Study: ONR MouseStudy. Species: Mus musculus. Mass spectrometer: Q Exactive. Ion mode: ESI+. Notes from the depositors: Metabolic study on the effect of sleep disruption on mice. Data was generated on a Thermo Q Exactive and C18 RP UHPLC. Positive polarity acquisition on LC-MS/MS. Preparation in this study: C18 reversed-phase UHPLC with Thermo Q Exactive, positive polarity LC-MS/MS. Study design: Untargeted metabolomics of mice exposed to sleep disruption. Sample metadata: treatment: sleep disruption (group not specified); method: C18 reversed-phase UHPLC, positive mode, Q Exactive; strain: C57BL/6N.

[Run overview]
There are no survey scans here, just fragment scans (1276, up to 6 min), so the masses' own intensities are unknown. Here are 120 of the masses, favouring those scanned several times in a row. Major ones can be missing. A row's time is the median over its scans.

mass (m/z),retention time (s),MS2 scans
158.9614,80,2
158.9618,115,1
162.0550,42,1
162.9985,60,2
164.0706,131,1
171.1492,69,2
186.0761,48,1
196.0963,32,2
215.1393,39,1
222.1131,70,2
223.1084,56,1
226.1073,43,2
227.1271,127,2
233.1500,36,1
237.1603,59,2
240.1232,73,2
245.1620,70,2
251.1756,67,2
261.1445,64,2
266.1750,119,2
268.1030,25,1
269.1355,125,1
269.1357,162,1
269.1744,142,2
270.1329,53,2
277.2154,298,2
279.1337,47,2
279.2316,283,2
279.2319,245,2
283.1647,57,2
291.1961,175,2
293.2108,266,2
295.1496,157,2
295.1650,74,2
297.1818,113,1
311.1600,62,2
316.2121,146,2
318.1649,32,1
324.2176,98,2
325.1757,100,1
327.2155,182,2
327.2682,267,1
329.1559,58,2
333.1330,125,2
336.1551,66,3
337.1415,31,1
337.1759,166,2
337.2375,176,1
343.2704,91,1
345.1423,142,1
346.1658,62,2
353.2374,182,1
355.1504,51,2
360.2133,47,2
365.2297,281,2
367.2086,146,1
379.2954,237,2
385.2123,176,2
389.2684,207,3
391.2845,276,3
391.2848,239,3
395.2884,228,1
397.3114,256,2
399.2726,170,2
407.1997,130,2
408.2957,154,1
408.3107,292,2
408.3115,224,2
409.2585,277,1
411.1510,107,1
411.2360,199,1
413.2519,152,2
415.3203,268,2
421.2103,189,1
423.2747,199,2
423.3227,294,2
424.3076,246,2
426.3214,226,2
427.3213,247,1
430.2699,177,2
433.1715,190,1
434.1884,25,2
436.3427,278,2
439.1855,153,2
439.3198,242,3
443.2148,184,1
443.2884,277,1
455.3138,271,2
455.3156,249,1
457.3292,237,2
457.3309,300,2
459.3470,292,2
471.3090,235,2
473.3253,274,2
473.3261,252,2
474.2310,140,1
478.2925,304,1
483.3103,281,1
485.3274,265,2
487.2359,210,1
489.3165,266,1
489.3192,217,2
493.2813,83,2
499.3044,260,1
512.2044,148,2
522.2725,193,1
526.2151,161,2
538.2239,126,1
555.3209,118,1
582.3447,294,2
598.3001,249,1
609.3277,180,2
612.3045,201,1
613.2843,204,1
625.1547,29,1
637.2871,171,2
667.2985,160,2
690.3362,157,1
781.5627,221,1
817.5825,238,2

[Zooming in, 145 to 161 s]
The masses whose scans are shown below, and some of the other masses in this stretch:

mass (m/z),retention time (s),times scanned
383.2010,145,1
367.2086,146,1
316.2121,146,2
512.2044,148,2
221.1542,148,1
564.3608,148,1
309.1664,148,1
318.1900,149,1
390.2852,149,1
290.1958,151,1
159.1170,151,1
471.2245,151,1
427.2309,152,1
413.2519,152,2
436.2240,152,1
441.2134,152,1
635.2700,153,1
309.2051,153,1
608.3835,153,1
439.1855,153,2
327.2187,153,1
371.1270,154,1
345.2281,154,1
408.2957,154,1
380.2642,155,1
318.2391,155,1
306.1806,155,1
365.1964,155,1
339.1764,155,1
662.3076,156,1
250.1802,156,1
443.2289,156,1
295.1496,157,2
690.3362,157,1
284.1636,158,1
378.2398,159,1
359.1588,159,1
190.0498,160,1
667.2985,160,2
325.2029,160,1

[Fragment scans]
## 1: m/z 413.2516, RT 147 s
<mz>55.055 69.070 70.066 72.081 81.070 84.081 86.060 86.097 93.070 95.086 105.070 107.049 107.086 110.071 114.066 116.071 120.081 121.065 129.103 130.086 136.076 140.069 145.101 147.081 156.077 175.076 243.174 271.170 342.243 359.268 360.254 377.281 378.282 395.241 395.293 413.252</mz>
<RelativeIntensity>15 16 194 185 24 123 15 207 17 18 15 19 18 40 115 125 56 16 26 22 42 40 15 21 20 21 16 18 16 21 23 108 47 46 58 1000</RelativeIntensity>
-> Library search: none. Formula: undetermined. Mass differences fit H2O to 395.241. Low-mass fragments fit 145.101 C11H13+, 130.086 C6H12NO2+, 129.103 C6H13N2O+, 121.065 C8H9O+, 120.081 C8H10N+, 116.071 C5H10NO2+, 114.066 C4H8N3O+, 107.086 C8H11+, 107.049 C7H7O+, 105.070 C8H9+, 95.086 C7H11+, 93.070 C7H9+, 86.097 C5H12N+, 86.060 C4H8NO+, 84.081 C5H10N+, 81.070 C6H9+, 72.081 C4H10N+, 70.066 C4H8N+, 69.070 C5H9+, 55.055 C4H7+.

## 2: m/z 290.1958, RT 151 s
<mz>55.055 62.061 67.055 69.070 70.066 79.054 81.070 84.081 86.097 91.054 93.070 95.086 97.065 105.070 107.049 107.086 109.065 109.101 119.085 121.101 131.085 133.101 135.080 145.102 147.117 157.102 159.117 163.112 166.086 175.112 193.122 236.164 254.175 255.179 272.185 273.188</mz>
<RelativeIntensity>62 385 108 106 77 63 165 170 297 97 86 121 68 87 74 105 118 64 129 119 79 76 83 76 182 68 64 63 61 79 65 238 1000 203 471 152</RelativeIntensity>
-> Likely formula C14H27NO5 ([M+H]+, ion C14H28NO5+). Confidence 0.95.
Annotated peaks:
272.185 C14H26NO4+ loss of H2O
254.175 C14H24NO3+ loss of 2 H2O
236.164 C14H22NO2+ loss of 3 H2O
193.122 C12H17O2+
175.112 C12H15O+
163.112 C11H15O+
159.117 C12H15+
157.102 C12H13+
147.117 C11H15+
145.102 C11H13+
135.080 C9H11O+
131.085 C10H11+
119.085 C9H11+
109.101 C8H13+
109.065 C7H9O+
107.086 C8H11+
107.049 C7H7O+
105.070 C8H9+
97.065 C6H9O+
95.086 C7H11+
93.070 C7H9+
91.054 C7H7+
86.097 C5H12N+
84.081 C5H10N+
81.070 C6H9+
79.054 C6H7+
70.066 C4H8N+
69.070 C5H9+
67.055 C5H7+
62.061 C2H8NO+
55.055 C4H7+

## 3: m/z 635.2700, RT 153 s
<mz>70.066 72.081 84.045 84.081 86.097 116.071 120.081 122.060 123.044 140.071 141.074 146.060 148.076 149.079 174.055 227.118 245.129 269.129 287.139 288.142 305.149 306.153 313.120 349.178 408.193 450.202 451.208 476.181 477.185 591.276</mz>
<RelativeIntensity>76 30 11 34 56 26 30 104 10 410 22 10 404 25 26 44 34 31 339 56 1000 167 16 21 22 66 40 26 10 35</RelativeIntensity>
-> Likely formula C33H38N4O9 ([M+H]+, ion C33H39N4O9+). This scan alone may not settle the call. Confidence 0.84.
Annotated peaks:
450.202 C25H28N3O5+
305.149 C16H21N2O4+
287.139 C16H19N2O3+
227.118 C14H15N2O+
148.076 C9H10NO+
140.071 C7H10NO2+
122.060 C7H8NO+
86.097 C5H12N+
70.066 C4H8N+

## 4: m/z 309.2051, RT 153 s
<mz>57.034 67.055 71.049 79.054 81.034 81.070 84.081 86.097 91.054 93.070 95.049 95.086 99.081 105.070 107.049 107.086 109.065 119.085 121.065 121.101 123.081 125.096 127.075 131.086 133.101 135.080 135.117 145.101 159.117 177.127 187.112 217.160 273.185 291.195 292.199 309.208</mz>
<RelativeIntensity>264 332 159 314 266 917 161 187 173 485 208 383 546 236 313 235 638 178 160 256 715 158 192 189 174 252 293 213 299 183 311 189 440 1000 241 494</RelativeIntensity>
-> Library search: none. Formula: undetermined. Mass differences fit H2O to 291.195, 2 H2O to 273.185. Low-mass fragments fit 159.117 C12H15+, 145.101 C11H13+, 135.117 C10H15+, 131.086 C10H11+, 119.085 C9H11+, 109.065 C7H9O+, 107.086 C8H11+, 105.070 C8H9+, 99.081 C6H11O+, 95.086 C7H11+, 95.049 C6H7O+, 93.070 C7H9+, 91.054 C7H7+, 86.097 C5H12N+, 84.081 C5H10N+, 81.070 C6H9+, 81.034 C5H5O+, 79.054 C6H7+, 71.049 C4H7O+, 67.055 C5H7+, 57.034 C3H5O+.

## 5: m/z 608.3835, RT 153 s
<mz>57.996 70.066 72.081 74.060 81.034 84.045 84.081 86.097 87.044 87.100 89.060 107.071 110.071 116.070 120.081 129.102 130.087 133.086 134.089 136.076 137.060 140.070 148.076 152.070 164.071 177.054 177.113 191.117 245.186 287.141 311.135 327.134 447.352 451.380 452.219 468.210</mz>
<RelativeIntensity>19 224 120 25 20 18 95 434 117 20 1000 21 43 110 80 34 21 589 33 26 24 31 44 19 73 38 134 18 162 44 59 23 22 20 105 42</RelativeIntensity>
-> Ion formula C26H58NO14+; adduct and structure open. Confidence 1.00. Class: Organooxygen compounds.
Annotated peaks:
311.135 C12H23O9+
177.113 C8H17O4+
164.071 C9H10NO2+
89.060 C4H9O2+
87.044 C4H7O2+

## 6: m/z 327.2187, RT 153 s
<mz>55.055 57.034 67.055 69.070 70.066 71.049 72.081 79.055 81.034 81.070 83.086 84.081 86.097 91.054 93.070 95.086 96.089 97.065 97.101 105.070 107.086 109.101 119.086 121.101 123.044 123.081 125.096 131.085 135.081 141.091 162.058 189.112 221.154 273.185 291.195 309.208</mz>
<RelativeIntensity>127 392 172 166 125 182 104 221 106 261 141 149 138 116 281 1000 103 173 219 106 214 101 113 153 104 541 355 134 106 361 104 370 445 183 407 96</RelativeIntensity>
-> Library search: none. Formula: undetermined. Low-mass fragments fit 135.081 C9H11O+, 119.086 C9H11+, 109.101 C8H13+, 107.086 C8H11+, 105.070 C8H9+, 97.101 C7H13+, 95.086 C7H11+, 93.070 C7H9+, 91.054 C7H7+, 86.097 C5H12N+, 84.081 C5H10N+, 83.086 C6H11+, 81.070 C6H9+, 81.034 C5H5O+, 79.055 C6H7+, 72.081 C4H10N+, 71.049 C4H7O+, 70.066 C4H8N+, 69.070 C5H9+, 67.055 C5H7+, 57.034 C3H5O+, 55.055 C4H7+.

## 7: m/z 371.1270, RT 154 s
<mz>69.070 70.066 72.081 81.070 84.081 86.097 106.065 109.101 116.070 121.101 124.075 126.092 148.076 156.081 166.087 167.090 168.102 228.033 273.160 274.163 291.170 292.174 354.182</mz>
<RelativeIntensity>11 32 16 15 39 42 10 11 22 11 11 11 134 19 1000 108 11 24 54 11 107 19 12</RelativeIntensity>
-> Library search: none. Formula candidates: C16H23N2O6S+, score 0.32. Mass differences fit SO3 to 291.170.

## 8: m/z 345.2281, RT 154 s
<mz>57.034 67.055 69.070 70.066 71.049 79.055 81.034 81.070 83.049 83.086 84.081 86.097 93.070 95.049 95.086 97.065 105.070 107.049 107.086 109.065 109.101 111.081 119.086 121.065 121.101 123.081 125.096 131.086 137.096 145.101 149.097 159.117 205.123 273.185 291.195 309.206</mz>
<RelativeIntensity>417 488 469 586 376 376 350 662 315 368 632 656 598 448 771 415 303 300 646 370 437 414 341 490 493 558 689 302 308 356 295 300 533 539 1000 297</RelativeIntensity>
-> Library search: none. Formula candidates: C19H29N4O2+, score 0.35. Low-mass fragments fit 145.101 C11H13+, 137.096 C9H13O+, 131.086 C10H11+, 125.096 C8H13O+, 123.081 C8H11O+, 121.065 C8H9O+, 119.086 C9H11+, 111.081 C7H11O+, 109.101 C8H13+, 107.086 C8H11+, 105.070 C8H9+, 97.065 C6H9O+, 95.086 C7H11+, 95.049 C6H7O+, 93.070 C7H9+, 86.097 C5H12N+, 84.081 C5H10N+, 83.086 C6H11+, 83.049 C5H7O+, 81.070 C6H9+, 81.034 C5H5O+, 79.055 C6H7+, 71.049 C4H7O+, 70.066 C4H8N+, 69.070 C5H9+, 67.055 C5H7+, 57.034 C3H5O+.

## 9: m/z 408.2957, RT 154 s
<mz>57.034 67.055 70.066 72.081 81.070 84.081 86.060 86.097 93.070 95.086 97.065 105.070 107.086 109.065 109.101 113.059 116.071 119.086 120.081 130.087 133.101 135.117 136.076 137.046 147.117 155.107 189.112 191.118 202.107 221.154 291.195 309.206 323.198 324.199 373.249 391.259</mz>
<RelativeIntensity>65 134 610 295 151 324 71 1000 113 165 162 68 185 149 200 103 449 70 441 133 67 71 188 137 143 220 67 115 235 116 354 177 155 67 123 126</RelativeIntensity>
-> Ion formula probably C20H42NO7+. Another ion of the same compound would help confirm this. Confidence 0.50.
Annotated peaks:
309.206 C18H29O4+
291.195 C18H27O3+
221.154 C14H21O2+
202.107 C9H16NO4+
189.112 C9H17O4+
155.107 C9H15O2+
147.117 C11H15+
136.076 C8H10NO+
135.117 C10H15+
130.087 C6H12NO2+
120.081 C8H10N+
119.086 C9H11+
116.071 C5H10NO2+
113.059 C6H9O2+
109.101 C8H13+
109.065 C7H9O+
107.086 C8H11+
105.070 C8H9+
97.065 C6H9O+
95.086 C7H11+
93.070 C7H9+
86.097 C5H12N+
86.060 C4H8NO+
84.081 C5H10N+
81.070 C6H9+
72.081 C4H10N+
70.066 C4H8N+
67.055 C5H7+
57.034 C3H5O+

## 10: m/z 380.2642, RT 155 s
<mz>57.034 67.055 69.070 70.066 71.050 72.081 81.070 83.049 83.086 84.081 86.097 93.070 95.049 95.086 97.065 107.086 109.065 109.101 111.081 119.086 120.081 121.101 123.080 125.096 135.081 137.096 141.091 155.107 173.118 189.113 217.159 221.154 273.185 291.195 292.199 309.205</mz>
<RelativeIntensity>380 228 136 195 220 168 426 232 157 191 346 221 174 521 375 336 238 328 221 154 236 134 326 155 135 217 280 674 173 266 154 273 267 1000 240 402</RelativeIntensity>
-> Ion formula probably C18H38NO7+. Confidence 0.78.
Annotated peaks:
309.205 C18H29O4+
291.195 C18H27O3+
217.159 C15H21O+
189.113 C9H17O4+
173.118 C9H17O3+
155.107 C9H15O2+
141.091 C8H13O2+
137.096 C9H13O+
135.081 C9H11O+
125.096 C8H13O+
123.080 C8H11O+
119.086 C9H11+
111.081 C7H11O+
109.101 C8H13+
109.065 C7H9O+
107.086 C8H11+
97.065 C6H9O+
95.086 C7H11+
95.049 C6H7O+
93.070 C7H9+
83.086 C6H11+
83.049 C5H7O+
81.070 C6H9+
71.050 C4H7O+
69.070 C5H9+
67.055 C5H7+
57.034 C3H5O+

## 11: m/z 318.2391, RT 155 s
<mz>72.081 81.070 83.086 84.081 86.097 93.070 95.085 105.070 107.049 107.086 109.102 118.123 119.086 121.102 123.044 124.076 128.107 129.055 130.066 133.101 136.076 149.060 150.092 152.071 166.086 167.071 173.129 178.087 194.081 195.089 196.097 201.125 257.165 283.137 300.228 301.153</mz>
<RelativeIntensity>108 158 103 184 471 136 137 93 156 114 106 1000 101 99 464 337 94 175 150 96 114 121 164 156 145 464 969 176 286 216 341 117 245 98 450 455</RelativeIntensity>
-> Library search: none. Formula candidates: C15H32N3O4+, score 0.83. The first would be C15H31N3O4 as [M+H]+. If C15H32N3O4+: fragment formulas: 300.228 C15H30N3O3+, 201.125 C9H17N2O3+, 173.129 C8H17N2O2+, 167.071 C9H11O3+, 166.086 C9H12NO2+, 152.071 C8H10NO2+, 150.092 C9H12NO+, 149.060 C9H9O2+, 136.076 C8H10NO+, 130.066 C9H8N+, 129.055 C6H9O3+, 128.107 C7H14NO+, 124.076 C7H10NO+, 123.044 C7H7O2+, 119.086 C9H11+, 118.123 C6H16NO+, 109.102 C8H13+, 107.086 C8H11+, 107.049 C7H7O+, 105.070 C8H9+, 95.085 C7H11+, 93.070 C7H9+, 86.097 C5H12N+, 84.081 C5H10N+, 83.086 C6H11+, 81.070 C6H9+, 72.081 C4H10N+. Mass differences fit H2O to 300.228.

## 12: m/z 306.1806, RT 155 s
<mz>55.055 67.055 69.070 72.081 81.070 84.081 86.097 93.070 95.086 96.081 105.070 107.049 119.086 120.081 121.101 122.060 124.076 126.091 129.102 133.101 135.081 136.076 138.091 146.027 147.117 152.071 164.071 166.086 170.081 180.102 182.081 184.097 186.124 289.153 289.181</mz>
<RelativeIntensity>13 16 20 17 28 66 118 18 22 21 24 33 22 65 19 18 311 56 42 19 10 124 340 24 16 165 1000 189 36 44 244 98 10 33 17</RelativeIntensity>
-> Formula C16H23N3O3 ([M+H]+), rings plus double bonds: 7. No structure assigned.
Annotated peaks:
184.097 C9H14NO3+
182.081 C9H12NO3+
180.102 C10H14NO2+
166.086 C9H12NO2+
164.071 C9H10NO2+
152.071 C8H10NO2+
138.091 C8H12NO+
136.076 C8H10NO+
129.102 C6H13N2O+
126.091 C7H12NO+
124.076 C7H10NO+
120.081 C8H10N+
86.097 C5H12N+
84.081 C5H10N+

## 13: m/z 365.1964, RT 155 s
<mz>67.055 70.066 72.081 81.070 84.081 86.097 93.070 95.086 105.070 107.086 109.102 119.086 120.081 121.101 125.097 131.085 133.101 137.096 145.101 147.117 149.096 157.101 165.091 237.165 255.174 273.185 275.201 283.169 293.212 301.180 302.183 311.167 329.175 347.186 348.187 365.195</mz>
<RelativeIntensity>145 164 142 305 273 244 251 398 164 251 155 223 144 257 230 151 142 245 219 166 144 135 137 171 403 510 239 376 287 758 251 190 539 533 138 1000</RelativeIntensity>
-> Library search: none. Formula candidates: C21H25N4O2+, score 0.22. Mass differences fit H2O to 347.186, 2 H2O to 329.175, CH2O2 + H2O to 301.180. Low-mass fragments fit 157.101 C12H13+, 149.096 C10H13O+, 147.117 C11H15+, 145.101 C11H13+, 131.085 C10H11+, 125.097 C8H13O+, 120.081 C8H10N+, 119.086 C9H11+, 109.102 C8H13+, 107.086 C8H11+, 105.070 C8H9+, 95.086 C7H11+, 93.070 C7H9+, 86.097 C5H12N+, 84.081 C5H10N+, 81.070 C6H9+, 72.081 C4H10N+, 70.066 C4H8N+, 67.055 C5H7+.

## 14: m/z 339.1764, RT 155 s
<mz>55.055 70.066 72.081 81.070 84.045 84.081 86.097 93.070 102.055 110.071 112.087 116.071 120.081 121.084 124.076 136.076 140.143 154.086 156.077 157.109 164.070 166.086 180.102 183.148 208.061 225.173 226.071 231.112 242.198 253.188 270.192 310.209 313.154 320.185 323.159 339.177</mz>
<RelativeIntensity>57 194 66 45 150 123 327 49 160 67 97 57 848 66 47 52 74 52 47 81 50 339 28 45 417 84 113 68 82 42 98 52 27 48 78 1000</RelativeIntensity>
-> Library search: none. Formula: undetermined. Low-mass fragments fit 120.081 C8H10N+, 116.071 C5H10NO2+, 110.071 C5H8N3+, 102.055 C4H8NO2+, 93.070 C7H9+, 86.097 C5H12N+, 84.081 C5H10N+, 84.045 C4H6NO+, 81.070 C6H9+, 72.081 C4H10N+, 70.066 C4H8N+, 55.055 C4H7+.

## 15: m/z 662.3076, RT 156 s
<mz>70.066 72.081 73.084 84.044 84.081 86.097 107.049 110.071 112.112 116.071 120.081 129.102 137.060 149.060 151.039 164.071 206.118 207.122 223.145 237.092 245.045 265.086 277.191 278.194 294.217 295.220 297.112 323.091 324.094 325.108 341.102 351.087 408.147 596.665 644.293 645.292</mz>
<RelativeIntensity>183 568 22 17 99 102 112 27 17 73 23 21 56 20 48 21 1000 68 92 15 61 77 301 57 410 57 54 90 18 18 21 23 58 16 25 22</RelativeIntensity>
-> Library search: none. Formula candidates: C36H44N3O9+, score 0.29. Low-mass fragments fit 116.071 C5H10NO2+, 107.049 C7H7O+, 86.097 C5H12N+, 84.081 C5H10N+, 72.081 C4H10N+, 70.066 C4H8N+.

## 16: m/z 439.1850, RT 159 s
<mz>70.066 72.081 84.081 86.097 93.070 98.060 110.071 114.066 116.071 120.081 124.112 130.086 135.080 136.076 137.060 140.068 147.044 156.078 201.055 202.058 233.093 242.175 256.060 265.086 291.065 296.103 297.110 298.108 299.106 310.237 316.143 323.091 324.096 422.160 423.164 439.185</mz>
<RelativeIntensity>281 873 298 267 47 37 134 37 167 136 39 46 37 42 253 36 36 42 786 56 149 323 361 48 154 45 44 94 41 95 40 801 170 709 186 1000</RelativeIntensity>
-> Likely formula C24H26N2O6 ([M+H]+, ion C24H27N2O6+). Confidence 0.82.
Annotated peaks:
439.185 C24H27N2O6+ (precursor)
422.160 C24H24NO6+ loss of NH3
323.091 C19H15O5+
299.106 C21H15O2+
298.108 C17H16NO4+
291.065 C18H11O4+
265.086 C17H13O3+
256.060 C14H10NO4+
233.093 C12H13N2O3+
201.055 C12H9O3+
147.044 C9H7O2+
137.060 C8H9O2+
136.076 C8H10NO+
135.080 C9H11O+
130.086 C6H12NO2+
124.112 C8H14N+
120.081 C8H10N+
116.071 C5H10NO2+
98.060 C5H8NO+
93.070 C7H9+
86.097 C5H12N+
84.081 C5H10N+
72.081 C4H10N+
70.066 C4H8N+

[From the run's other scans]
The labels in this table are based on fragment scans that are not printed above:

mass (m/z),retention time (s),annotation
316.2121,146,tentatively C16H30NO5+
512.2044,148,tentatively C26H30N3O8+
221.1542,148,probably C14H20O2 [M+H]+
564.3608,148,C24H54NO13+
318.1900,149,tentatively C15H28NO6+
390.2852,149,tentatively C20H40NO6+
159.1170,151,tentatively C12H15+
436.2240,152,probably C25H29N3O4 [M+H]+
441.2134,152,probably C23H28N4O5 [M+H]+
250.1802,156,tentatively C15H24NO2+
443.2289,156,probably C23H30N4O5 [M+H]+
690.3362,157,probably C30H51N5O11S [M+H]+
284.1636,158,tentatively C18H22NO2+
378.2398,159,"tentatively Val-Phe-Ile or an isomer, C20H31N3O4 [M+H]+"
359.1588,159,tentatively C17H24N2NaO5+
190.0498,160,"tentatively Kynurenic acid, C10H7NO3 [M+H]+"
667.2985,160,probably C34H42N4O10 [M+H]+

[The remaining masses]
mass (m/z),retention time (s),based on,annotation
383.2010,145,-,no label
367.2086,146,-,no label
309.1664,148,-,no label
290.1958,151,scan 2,probably C14H27NO5 [M+H]+
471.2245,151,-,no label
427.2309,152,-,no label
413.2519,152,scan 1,no label
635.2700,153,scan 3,probably C33H38N4O9 [M+H]+
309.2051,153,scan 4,no label
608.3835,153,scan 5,C26H58NO14+
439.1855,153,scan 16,probably C24H26N2O6 [M+H]+
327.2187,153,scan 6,no label
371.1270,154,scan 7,no label
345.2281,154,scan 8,no label
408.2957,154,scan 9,tentatively C20H42NO7+
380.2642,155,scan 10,tentatively C18H38NO7+
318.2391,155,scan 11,no label
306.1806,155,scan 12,probably C16H23N3O3 [M+H]+
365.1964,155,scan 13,no label
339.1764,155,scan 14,no label
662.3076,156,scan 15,no label
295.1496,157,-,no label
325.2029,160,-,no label